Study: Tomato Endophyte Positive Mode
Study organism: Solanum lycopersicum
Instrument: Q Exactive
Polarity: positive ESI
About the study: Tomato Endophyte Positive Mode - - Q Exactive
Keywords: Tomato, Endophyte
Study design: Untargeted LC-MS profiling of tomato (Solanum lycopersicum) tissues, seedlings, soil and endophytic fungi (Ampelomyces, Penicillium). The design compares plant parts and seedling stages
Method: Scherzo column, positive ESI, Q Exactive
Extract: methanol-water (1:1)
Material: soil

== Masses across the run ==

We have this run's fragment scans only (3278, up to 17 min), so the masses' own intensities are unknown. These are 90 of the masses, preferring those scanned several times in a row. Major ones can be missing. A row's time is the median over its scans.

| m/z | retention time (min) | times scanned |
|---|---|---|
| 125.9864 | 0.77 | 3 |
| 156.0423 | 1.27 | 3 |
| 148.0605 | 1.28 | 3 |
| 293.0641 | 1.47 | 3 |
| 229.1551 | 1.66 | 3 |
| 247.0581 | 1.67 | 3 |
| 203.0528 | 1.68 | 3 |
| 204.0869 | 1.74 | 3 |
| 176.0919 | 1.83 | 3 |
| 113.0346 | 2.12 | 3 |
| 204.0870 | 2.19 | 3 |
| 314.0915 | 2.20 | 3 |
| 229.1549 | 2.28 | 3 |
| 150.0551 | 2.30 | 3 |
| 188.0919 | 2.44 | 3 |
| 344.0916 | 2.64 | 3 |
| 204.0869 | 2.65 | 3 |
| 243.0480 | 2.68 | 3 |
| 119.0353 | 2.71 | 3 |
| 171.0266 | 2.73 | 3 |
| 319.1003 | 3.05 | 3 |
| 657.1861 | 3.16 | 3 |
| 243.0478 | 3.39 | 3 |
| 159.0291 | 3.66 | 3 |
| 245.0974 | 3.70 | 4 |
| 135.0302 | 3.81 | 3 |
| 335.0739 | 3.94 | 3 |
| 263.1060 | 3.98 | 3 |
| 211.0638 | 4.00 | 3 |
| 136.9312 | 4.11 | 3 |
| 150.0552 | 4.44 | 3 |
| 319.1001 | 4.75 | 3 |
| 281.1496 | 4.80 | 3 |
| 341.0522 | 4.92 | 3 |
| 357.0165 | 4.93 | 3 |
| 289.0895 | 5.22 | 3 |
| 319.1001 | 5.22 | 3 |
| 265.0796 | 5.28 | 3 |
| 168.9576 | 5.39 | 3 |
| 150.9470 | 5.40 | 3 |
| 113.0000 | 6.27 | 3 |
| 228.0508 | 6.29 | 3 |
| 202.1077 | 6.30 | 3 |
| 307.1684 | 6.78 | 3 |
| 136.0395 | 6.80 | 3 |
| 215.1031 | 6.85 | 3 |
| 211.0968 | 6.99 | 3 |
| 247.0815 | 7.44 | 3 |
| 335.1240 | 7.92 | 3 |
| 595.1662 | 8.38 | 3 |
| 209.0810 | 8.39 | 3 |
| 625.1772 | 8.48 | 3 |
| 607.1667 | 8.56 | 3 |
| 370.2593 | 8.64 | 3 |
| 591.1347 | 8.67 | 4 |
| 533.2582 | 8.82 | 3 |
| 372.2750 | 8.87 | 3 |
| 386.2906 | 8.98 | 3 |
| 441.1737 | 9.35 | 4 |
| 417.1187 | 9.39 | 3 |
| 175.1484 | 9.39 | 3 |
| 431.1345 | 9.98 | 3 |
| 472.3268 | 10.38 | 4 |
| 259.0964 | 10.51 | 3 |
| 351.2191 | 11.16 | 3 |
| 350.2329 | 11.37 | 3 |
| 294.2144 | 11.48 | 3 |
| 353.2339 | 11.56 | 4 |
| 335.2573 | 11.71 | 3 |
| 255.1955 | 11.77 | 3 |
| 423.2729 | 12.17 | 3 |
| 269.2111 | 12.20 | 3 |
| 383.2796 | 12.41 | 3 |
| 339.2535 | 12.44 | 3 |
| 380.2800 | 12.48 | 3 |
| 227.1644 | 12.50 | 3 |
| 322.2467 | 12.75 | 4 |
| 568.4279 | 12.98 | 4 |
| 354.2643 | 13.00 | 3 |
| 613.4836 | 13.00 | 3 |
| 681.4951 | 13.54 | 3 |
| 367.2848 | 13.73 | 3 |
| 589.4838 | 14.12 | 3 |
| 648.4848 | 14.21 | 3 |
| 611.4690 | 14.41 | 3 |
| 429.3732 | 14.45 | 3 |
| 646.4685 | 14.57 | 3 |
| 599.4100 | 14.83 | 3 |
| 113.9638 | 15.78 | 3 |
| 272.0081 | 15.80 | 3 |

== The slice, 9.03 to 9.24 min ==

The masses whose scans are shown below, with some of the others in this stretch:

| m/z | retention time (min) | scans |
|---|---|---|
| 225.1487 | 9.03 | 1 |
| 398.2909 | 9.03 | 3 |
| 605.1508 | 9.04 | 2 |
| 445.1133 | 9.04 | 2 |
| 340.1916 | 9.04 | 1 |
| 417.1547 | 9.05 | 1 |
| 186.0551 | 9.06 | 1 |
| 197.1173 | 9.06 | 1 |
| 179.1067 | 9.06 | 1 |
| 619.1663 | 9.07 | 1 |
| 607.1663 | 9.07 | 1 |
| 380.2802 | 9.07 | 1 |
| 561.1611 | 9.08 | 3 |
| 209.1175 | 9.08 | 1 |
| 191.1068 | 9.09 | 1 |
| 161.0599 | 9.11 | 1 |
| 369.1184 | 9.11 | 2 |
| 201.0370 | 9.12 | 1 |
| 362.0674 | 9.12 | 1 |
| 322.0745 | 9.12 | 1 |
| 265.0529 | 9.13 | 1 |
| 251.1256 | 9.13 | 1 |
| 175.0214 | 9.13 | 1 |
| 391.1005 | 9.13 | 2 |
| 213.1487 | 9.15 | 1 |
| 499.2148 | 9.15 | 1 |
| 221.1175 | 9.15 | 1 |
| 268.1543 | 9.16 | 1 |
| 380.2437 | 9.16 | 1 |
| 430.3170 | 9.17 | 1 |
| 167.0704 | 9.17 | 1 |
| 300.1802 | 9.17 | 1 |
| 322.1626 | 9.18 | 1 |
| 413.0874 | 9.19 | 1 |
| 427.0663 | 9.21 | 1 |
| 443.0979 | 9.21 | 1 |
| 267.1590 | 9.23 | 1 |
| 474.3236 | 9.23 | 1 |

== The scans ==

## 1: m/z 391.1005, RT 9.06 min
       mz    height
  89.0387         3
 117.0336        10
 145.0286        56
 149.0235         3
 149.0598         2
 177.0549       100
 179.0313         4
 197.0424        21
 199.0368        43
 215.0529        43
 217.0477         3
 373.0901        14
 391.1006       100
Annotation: [M+Na]+ of C17H20O9, probably 3-O-Feruloylquinic acid, COc1cc(C=CC(=O)OC2CC(O)(C(=O)O)CC(O)C2O)ccc1O.
Annotated peaks:
  391.1006 = C17H20NaO9+ (precursor)
  373.0901 = C17H18NaO8+
  215.0529 = C7H12NaO6+
  199.0368 = C10H8NaO3+
  197.0424 = C7H10NaO5+
  177.0549 = C10H9O3+ feruloyl acylium
  145.0286 = C9H5O2+
  117.0336 = C8H5O+
Candidates for C17H20O9 [M+Na]+, with the chance of each:
  0.71 3-O-Feruloylquinic acid, COc1cc(C=CC(=O)OC2CC(O)(C(=O)O)CC(O)C2O)ccc1O
  0.09 4-Feruloylquinic acid, COc1cc(C=CC(=O)OC2C(O)CC(O)(C(=O)O)CC2O)ccc1O
  0.20 none of these

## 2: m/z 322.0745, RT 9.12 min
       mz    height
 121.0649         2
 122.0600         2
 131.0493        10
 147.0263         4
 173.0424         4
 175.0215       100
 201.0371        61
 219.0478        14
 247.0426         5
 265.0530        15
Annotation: Ion formula C15H16NO5S+; adduct and structure open.
Annotated peaks:
  265.0530 = C13H13O4S+
  247.0426 = C13H11O3S+
  219.0478 = C12H11O2S+
  201.0371 = C12H9OS+
  175.0215 = C10H7OS+
  131.0493 = C9H7O+

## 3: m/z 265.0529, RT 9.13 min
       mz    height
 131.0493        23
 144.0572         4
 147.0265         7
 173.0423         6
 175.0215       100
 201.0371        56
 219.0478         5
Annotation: Ion formula C13H13O4S+; adduct and structure open.
Annotated peaks:
  219.0478 = C12H11O2S+
  201.0371 = C12H9OS+
  175.0215 = C10H7OS+
  173.0423 = C11H9S+
  147.0265 = C9H7S+
  131.0493 = C9H7O+

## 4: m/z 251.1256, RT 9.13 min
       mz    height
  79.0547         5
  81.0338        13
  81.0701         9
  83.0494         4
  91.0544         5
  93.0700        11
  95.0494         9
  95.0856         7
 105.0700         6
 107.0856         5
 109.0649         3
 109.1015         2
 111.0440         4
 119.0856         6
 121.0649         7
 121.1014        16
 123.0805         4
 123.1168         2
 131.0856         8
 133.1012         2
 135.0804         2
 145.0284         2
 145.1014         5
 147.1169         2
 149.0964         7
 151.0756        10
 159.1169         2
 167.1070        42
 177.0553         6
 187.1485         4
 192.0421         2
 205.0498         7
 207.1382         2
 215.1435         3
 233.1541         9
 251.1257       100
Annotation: Best ion formula, uncertain: C12H20NaO4+. A better scan would help confirm this.
Annotated peaks:
  251.1257 = C12H20NaO4+ (precursor)
  167.1070 = C10H15O2+
  159.1169 = C12H15+
  151.0756 = C9H11O2+
  149.0964 = C10H13O+
  147.1169 = C11H15+
  145.1014 = C11H13+
  135.0804 = C9H11O+
  133.1012 = C10H13+
  131.0856 = C10H11+
  123.1168 = C9H15+
  123.0805 = C8H11O+
  121.1014 = C9H13+
  121.0649 = C8H9O+
  119.0856 = C9H11+
  111.0440 = C6H7O2+
  109.1015 = C8H13+
  109.0649 = C7H9O+
  107.0856 = C8H11+
  105.0700 = C8H9+
  95.0856 = C7H11+
  95.0494 = C6H7O+
  93.0700 = C7H9+
  91.0544 = C7H7+
  83.0494 = C5H7O+
  81.0701 = C6H9+
  81.0338 = C5H5O+
  79.0547 = C6H7+

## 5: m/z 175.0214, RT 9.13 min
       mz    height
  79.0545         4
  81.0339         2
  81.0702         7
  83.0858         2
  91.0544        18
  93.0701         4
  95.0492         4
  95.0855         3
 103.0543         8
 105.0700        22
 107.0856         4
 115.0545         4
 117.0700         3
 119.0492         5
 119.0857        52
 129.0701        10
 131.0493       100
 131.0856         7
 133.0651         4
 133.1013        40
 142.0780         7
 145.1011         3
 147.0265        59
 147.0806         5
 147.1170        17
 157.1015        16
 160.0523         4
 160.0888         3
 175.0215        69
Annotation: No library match. No confident formula. Neutral losses: CO to 147.0265. Small ions: 103.0543 C8H7+.

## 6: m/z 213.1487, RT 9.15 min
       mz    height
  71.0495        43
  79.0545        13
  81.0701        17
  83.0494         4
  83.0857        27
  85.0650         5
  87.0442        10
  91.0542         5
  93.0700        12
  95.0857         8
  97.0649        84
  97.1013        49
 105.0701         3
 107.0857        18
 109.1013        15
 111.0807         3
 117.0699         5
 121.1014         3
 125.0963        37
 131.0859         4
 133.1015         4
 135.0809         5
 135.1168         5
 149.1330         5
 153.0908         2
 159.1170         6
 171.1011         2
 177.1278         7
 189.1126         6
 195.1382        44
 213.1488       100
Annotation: Level 3: related to the [M+H-2H2O]+ ion of 12-Hydroxy lauric acid, O=C(O)CCCCCCCCCCCO, with +O2 (+31.9898 Da). 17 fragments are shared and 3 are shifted. That gives C12H21O3+. The scaffold is a hypothesis.
Annotated peaks:
  213.1488 = C12H21O3+ (precursor)
  195.1382 = C12H19O2+
  171.1011 = C9H15O3+
  153.0908 = C9H13O2+
  135.1168 = C10H15+
  125.0963 = C8H13O+
  121.1014 = C9H13+
  111.0807 = C7H11O+
  109.1013 = C8H13+
  107.0857 = C8H11+
  105.0701 = C8H9+
  97.1013 = C7H13+
  97.0649 = C6H9O+
  95.0857 = C7H11+
  93.0700 = C7H9+
  91.0542 = C7H7+
  87.0442 = C4H7O2+
  85.0650 = C5H9O+
  83.0857 = C6H11+
  83.0494 = C5H7O+
  81.0701 = C6H9+
  79.0545 = C6H7+
  71.0495 = C4H7O+

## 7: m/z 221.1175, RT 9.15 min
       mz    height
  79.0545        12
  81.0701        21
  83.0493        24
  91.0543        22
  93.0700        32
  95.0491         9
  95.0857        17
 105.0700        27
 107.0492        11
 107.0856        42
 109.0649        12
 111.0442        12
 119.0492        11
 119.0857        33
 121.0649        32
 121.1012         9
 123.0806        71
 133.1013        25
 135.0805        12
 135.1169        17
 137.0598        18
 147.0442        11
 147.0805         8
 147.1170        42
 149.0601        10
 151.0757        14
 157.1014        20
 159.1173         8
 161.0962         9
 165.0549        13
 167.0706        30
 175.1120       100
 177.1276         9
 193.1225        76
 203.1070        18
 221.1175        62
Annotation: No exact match. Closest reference: 1,2-Dihydro-alpha-santonin, CC1=C2C3OC(=O)C(C)C3CCC2(C)CCC1=O ([M+H]+ 249.1485), shifted by -28.0313 (-C2H4). 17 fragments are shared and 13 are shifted. So [M+H]+ of C13H16O3. The link is tentative.
Annotated peaks:
  221.1175 = C13H17O3+ (precursor)
  203.1070 = C13H15O2+
  193.1225 = C12H17O2+
  175.1120 = C12H15O+
  161.0962 = C11H13O+
  159.1173 = C12H15+
  157.1014 = C12H13+
  151.0757 = C9H11O2+
  147.1170 = C11H15+
  147.0805 = C10H11O+
  137.0598 = C8H9O2+
  135.1169 = C10H15+
  135.0805 = C9H11O+
  133.1013 = C10H13+
  123.0806 = C8H11O+
  121.1012 = C9H13+
  121.0649 = C8H9O+
  119.0857 = C9H11+
  119.0492 = C8H7O+
  109.0649 = C7H9O+
  107.0856 = C8H11+
  107.0492 = C7H7O+
  105.0700 = C8H9+
  95.0857 = C7H11+
  95.0491 = C6H7O+
  93.0700 = C7H9+
  91.0543 = C7H7+
  83.0493 = C5H7O+
  81.0701 = C6H9+
  79.0545 = C6H7+

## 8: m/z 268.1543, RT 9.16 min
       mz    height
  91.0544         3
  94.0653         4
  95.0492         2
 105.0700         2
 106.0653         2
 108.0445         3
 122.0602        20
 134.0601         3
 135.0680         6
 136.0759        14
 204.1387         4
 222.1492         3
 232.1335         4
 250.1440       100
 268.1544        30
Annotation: Ion formula C14H22NO4+; adduct and structure open.
Annotated peaks:
  268.1544 = C14H22NO4+ (precursor)
  250.1440 = C14H20NO3+
  232.1335 = C14H18NO2+
  204.1387 = C13H18NO+
  136.0759 = C8H10NO+
  122.0602 = C7H8NO+

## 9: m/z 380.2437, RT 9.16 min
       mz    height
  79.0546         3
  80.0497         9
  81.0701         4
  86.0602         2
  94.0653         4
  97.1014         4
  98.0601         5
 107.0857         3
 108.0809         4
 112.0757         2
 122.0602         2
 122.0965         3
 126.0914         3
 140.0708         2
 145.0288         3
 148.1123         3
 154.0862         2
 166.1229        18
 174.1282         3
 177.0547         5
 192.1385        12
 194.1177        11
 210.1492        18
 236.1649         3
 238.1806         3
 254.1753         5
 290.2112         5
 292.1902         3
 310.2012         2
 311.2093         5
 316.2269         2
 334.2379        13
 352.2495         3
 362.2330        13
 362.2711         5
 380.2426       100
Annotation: Ion formula C21H34NO5+; adduct and structure open.
Annotated peaks:
  380.2426 = C21H34NO5+ (precursor)
  362.2330 = C21H32NO4+
  352.2495 = C20H34NO4+
  334.2379 = C20H32NO3+
  316.2269 = C20H30NO2+
  311.2093 = C17H29NO4+•
  310.2012 = C17H28NO4+
  292.1902 = C17H26NO3+
  290.2112 = C18H28NO2+
  254.1753 = C14H24NO3+
  238.1806 = C14H24NO2+
  236.1649 = C14H22NO2+
  210.1492 = C12H20NO2+
  194.1177 = C11H16NO2+
  192.1385 = C12H18NO+
  177.0547 = C10H9O3+
  174.1282 = C12H16N+
  166.1229 = C10H16NO+
  154.0862 = C8H12NO2+
  148.1123 = C10H14N+
  145.0288 = C9H5O2+
  140.0708 = C7H10NO2+
  126.0914 = C7H12NO+
  122.0965 = C8H12N+
  122.0602 = C7H8NO+
  112.0757 = C6H10NO+
  108.0809 = C7H10N+
  107.0857 = C8H11+
  98.0601 = C5H8NO+
  97.1014 = C7H13+
  94.0653 = C6H8N+
  86.0602 = C4H8NO+
  81.0701 = C6H9+
  80.0497 = C5H6N+
  79.0546 = C6H7+

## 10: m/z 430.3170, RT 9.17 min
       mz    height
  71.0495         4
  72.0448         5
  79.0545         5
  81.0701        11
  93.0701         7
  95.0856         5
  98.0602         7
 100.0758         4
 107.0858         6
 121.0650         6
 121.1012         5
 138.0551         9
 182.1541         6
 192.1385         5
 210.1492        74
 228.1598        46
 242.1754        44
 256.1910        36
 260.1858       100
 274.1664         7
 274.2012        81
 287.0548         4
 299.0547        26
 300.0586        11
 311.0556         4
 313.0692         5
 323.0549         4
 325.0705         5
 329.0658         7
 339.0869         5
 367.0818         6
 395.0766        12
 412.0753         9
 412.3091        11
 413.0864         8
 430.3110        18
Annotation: Formula only (level 4): C23H43NO6, [M+H]+.
Annotated peaks:
  274.2012 = C14H28NO4+
  274.1664 = C13H24NO5+
  260.1858 = C13H26NO4+
  256.1910 = C14H26NO3+
  242.1754 = C13H24NO3+
  228.1598 = C12H22NO3+
  210.1492 = C12H20NO2+
  192.1385 = C12H18NO+
  182.1541 = C11H20NO+
  138.0551 = C7H8NO2+
  121.1012 = C9H13+
  121.0650 = C8H9O+
  107.0858 = C8H11+
  100.0758 = C5H10NO+
  98.0602 = C5H8NO+
  95.0856 = C7H11+
  93.0701 = C7H9+
  81.0701 = C6H9+
  79.0545 = C6H7+
  72.0448 = C3H6NO+

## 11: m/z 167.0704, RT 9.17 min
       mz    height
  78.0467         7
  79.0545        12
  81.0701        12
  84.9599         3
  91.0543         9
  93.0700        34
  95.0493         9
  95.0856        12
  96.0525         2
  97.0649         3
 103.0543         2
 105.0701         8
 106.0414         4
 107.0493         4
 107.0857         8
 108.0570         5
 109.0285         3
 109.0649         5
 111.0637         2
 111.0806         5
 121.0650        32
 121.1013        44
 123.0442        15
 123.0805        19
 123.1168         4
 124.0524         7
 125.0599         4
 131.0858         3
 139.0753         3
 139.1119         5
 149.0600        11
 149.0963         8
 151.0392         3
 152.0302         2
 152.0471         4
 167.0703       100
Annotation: C9H11O3+; most likely C9H10O3 as [M+H]+. No structure assigned.
Annotated peaks:
  167.0703 = C9H11O3+ (precursor)
  152.0471 = C8H8O3+•
  151.0392 = C8H7O3+
  149.0600 = C9H9O2+
  139.0753 = C8H11O2+
  125.0599 = C7H9O2+
  124.0524 = C7H8O2+•
  123.0805 = C8H11O+
  123.0442 = C7H7O2+
  121.0650 = C8H9O+
  111.0806 = C7H11O+
  109.0649 = C7H9O+
  109.0285 = C6H5O2+
  108.0570 = C7H8O+•
  107.0493 = C7H7O+
  105.0701 = C8H9+
  103.0543 = C8H7+
  97.0649 = C6H9O+
  95.0856 = C7H11+
  95.0493 = C6H7O+
  93.0700 = C7H9+
  91.0543 = C7H7+
  81.0701 = C6H9+
  79.0545 = C6H7+
  78.0467 = C6H6+•

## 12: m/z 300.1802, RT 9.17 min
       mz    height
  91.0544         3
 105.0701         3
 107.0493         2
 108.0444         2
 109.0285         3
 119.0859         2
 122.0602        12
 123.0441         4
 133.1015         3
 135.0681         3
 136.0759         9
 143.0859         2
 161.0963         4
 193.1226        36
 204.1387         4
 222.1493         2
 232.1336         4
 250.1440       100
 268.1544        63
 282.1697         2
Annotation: Best ion formula, uncertain: C15H26NO5+.
Annotated peaks:
  268.1544 = C14H22NO4+
  250.1440 = C14H20NO3+
  193.1226 = C12H17O2+
  136.0759 = C8H10NO+
  122.0602 = C7H8NO+

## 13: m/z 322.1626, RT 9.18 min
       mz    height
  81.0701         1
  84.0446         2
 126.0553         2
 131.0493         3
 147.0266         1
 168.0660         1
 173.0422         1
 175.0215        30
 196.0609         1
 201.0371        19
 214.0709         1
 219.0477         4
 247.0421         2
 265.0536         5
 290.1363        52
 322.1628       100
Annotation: Ion formula C15H25NNaO5+; adduct and structure open.
Annotated peaks:
  322.1628 = C15H25NNaO5+ (precursor)
  290.1363 = C14H21NNaO4+
  131.0493 = C9H7O+
  84.0446 = C4H6NO+

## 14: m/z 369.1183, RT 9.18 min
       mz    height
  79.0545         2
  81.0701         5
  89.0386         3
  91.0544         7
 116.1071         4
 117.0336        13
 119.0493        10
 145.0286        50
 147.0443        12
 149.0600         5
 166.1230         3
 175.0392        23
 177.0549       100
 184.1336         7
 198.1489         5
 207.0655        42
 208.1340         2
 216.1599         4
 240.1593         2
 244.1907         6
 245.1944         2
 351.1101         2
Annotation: Elutes with scan 1, and the two masses fit one molecule, C17H20O9, as [M+Na]+ there and [M+H]+ here. From this scan alone: Likely 4-Feruloylquinic acid, COc1cc(C=CC(=O)OC2C(O)CC(O)(C(=O)O)CC2O)ccc1O or a close isomer (C17H20O9, [M+H]+).
Annotated peaks:
  207.0655 = C11H11O4+
  177.0549 = C10H9O3+
  175.0392 = C10H7O3+
  149.0600 = C9H9O2+
  147.0443 = C9H7O2+
  145.0286 = C9H5O2+
  119.0493 = C8H7O+
  117.0336 = C8H5O+
  91.0544 = C7H7+
  81.0701 = C6H9+
Candidates for C17H20O9 [M+H]+, with the chance of each:
  0.16 4-Feruloylquinic acid, COc1cc(C=CC(=O)OC2C(O)CC(O)(C(=O)O)CC2O)ccc1O
  0.13 3-O-Feruloylquinic acid, COc1cc(C=CC(=O)OC2CC(O)(C(=O)O)CC(O)C2O)ccc1O
  0.09 Methyl chlorogenate, COC(=O)C1(O)CC(O)C(O)C(OC(=O)C=Cc2ccc(O)c(O)c2)C1
  0.04 COc1cc(C=CC(=O)OC2CC(O)(OC=O)CC(O)C2O)ccc1O
  0.58 none of these

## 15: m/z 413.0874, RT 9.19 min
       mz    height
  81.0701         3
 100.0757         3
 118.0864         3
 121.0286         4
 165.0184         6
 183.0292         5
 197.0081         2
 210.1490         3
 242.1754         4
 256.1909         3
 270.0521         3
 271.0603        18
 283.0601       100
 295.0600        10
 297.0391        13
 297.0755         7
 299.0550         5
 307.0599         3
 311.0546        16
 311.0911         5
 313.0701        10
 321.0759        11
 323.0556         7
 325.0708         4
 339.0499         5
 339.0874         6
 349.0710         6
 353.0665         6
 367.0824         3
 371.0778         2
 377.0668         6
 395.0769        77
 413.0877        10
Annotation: C21H17O9+; most likely C21H16O9 as [M+H]+. No structure assigned.
Annotated peaks:
  413.0877 = C21H17O9+ (precursor)
  395.0769 = C21H15O8+
  377.0668 = C21H13O7+
  353.0665 = C19H13O7+
  349.0710 = C20H13O6+
  339.0874 = C19H15O6+
  339.0499 = C18H11O7+
  323.0556 = C18H11O6+
  321.0759 = C19H13O5+
  313.0701 = C17H13O6+
  311.0911 = C18H15O5+
  311.0546 = C17H11O6+
  299.0550 = C16H11O6+
  297.0755 = C17H13O5+
  297.0391 = C16H9O6+
  295.0600 = C17H11O5+
  283.0601 = C16H11O5+
  271.0603 = C15H11O5+
  183.0292 = C8H7O5+
  165.0184 = C8H5O4+

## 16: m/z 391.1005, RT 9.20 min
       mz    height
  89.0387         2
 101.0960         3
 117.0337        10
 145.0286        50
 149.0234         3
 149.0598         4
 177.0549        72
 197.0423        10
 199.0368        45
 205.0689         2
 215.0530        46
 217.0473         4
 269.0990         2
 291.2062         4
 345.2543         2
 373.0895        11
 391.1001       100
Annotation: [M+Na]+ of C17H20O9, probably 3-O-Feruloylquinic acid, COc1cc(C=CC(=O)OC2CC(O)(C(=O)O)CC(O)C2O)ccc1O.
Annotated peaks:
  391.1001 = C17H20NaO9+ (precursor)
  373.0895 = C17H18NaO8+
  217.0473 = C10H10NaO4+
  215.0530 = C7H12NaO6+
  199.0368 = C10H8NaO3+
  197.0423 = C7H10NaO5+
  177.0549 = C10H9O3+ feruloyl acylium
  149.0598 = C9H9O2+ (*C=Cc1ccc(O)c(OC)c1)
  145.0286 = C9H5O2+
  117.0337 = C8H5O+
Candidates for C17H20O9 [M+Na]+, with the chance of each:
  0.71 3-O-Feruloylquinic acid, COc1cc(C=CC(=O)OC2CC(O)(C(=O)O)CC(O)C2O)ccc1O
  0.09 4-Feruloylquinic acid, COc1cc(C=CC(=O)OC2C(O)CC(O)(C(=O)O)CC2O)ccc1O
  0.20 none of these

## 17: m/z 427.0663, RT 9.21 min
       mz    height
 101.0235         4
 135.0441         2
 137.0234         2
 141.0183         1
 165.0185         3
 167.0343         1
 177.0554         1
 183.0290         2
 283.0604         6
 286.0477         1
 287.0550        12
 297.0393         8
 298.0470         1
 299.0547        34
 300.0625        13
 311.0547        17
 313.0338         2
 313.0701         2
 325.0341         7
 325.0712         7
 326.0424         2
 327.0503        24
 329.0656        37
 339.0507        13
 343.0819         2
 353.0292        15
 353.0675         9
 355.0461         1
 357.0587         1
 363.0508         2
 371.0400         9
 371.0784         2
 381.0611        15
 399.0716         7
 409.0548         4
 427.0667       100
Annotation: Ion formula C21H15O10+; adduct and structure open.
Annotated peaks:
  427.0667 = C21H15O10+ (precursor)
  409.0548 = C21H13O9+
  399.0716 = C20H15O9+
  381.0611 = C20H13O8+
  371.0784 = C19H15O8+
  371.0400 = C18H11O9+
  363.0508 = C20H11O7+
  353.0675 = C19H13O7+
  343.0819 = C18H15O7+
  339.0507 = C18H11O7+
  329.0656 = C17H13O7+
  327.0503 = C17H11O7+
  325.0712 = C18H13O6+
  325.0341 = C17H9O7+
  313.0701 = C17H13O6+
  313.0338 = C16H9O7+
  311.0547 = C17H11O6+
  300.0625 = C16H12O6+•
  299.0547 = C16H11O6+
  297.0393 = C16H9O6+
  287.0550 = C15H11O6+
  283.0604 = C16H11O5+
  183.0290 = C8H7O5+
  165.0185 = C8H5O4+
  137.0234 = C7H5O3+
  135.0441 = C8H7O2+
  101.0235 = C4H5O3+

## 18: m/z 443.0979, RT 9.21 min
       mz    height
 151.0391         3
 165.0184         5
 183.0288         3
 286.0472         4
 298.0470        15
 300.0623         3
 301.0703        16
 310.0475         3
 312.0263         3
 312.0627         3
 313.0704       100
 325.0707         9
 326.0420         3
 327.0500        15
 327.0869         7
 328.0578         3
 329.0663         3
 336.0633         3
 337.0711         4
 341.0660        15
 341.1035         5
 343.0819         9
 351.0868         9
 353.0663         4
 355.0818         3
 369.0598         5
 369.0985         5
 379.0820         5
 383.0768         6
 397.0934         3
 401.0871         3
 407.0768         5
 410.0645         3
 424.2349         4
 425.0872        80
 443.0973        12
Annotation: Ion formula C22H19O10+; adduct and structure open. Class: Flavonoids.
Annotated peaks:
  443.0973 = C22H19O10+ (precursor)
  425.0872 = C22H17O9+
  407.0768 = C22H15O8+
  383.0768 = C20H15O8+
  379.0820 = C21H15O7+
  369.0985 = C20H17O7+
  369.0598 = C19H13O8+
  351.0868 = C20H15O6+
  343.0819 = C18H15O7+
  341.1035 = C19H17O6+
  341.0660 = C18H13O7+
  327.0869 = C18H15O6+
  327.0500 = C17H11O7+
  325.0707 = C18H13O6+
  313.0704 = C17H13O6+
  301.0703 = C16H13O6+
  298.0470 = C16H10O6+•
  165.0184 = C8H5O4+

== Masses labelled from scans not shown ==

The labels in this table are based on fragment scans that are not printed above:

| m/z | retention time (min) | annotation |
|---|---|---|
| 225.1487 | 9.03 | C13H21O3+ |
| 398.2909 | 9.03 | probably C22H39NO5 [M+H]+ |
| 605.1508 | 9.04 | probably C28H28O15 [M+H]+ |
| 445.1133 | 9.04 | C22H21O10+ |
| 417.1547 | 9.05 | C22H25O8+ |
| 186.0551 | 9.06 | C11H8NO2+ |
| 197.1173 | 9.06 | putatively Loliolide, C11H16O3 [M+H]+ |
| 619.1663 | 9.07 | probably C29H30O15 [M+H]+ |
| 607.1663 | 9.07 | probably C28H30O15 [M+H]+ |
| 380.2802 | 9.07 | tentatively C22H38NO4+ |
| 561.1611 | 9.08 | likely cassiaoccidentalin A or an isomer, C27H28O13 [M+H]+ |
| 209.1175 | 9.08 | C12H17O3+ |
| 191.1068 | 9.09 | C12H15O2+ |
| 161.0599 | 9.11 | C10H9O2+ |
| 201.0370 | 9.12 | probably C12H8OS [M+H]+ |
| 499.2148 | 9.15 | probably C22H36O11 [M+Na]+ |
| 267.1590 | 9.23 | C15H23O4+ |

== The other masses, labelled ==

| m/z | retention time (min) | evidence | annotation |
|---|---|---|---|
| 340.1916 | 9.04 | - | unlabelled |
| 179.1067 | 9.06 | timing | probably [M+H-H2O]+ of the molecule that gives 197.1173 (putatively Loliolide) |
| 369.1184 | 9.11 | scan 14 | likely 4-Feruloylquinic acid or an isomer, C17H20O9 [M+H]+ |
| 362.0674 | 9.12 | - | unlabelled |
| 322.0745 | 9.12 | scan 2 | C15H16NO5S+ |
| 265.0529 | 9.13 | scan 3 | C13H13O4S+ |
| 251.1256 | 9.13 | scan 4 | tentatively C12H20NaO4+ |
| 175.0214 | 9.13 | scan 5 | unlabelled |
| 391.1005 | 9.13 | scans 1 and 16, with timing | likely 3-O-Feruloylquinic acid, C17H20O9 [M+Na]+, though it may just be [M+Na]+ of the molecule that gives 369.1184 (likely 4-Feruloylquinic acid or an isomer) |
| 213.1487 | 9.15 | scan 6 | C12H21O3+ |
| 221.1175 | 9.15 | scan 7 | probably C13H16O3 [M+H]+ |
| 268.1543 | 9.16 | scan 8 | C14H22NO4+ |
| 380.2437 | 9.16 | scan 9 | C21H34NO5+ |
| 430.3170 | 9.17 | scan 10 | probably C23H43NO6 [M+H]+ |
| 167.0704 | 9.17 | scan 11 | probably C9H10O3 [M+H]+ |
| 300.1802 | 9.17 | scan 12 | tentatively C15H26NO5+ |
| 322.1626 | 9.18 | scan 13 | C15H25NNaO5+ |
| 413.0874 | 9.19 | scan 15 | probably C21H16O9 [M+H]+ |
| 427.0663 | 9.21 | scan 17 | C21H15O10+ |
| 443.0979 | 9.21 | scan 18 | C22H19O10+ |
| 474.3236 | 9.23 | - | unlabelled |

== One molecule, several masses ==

- At 9.06 min, 2 masses probably come from one molecule, putatively Loliolide (C11H16O3): 197.1173 [M+H]+ and 179.1067 [M+H-H2O]+.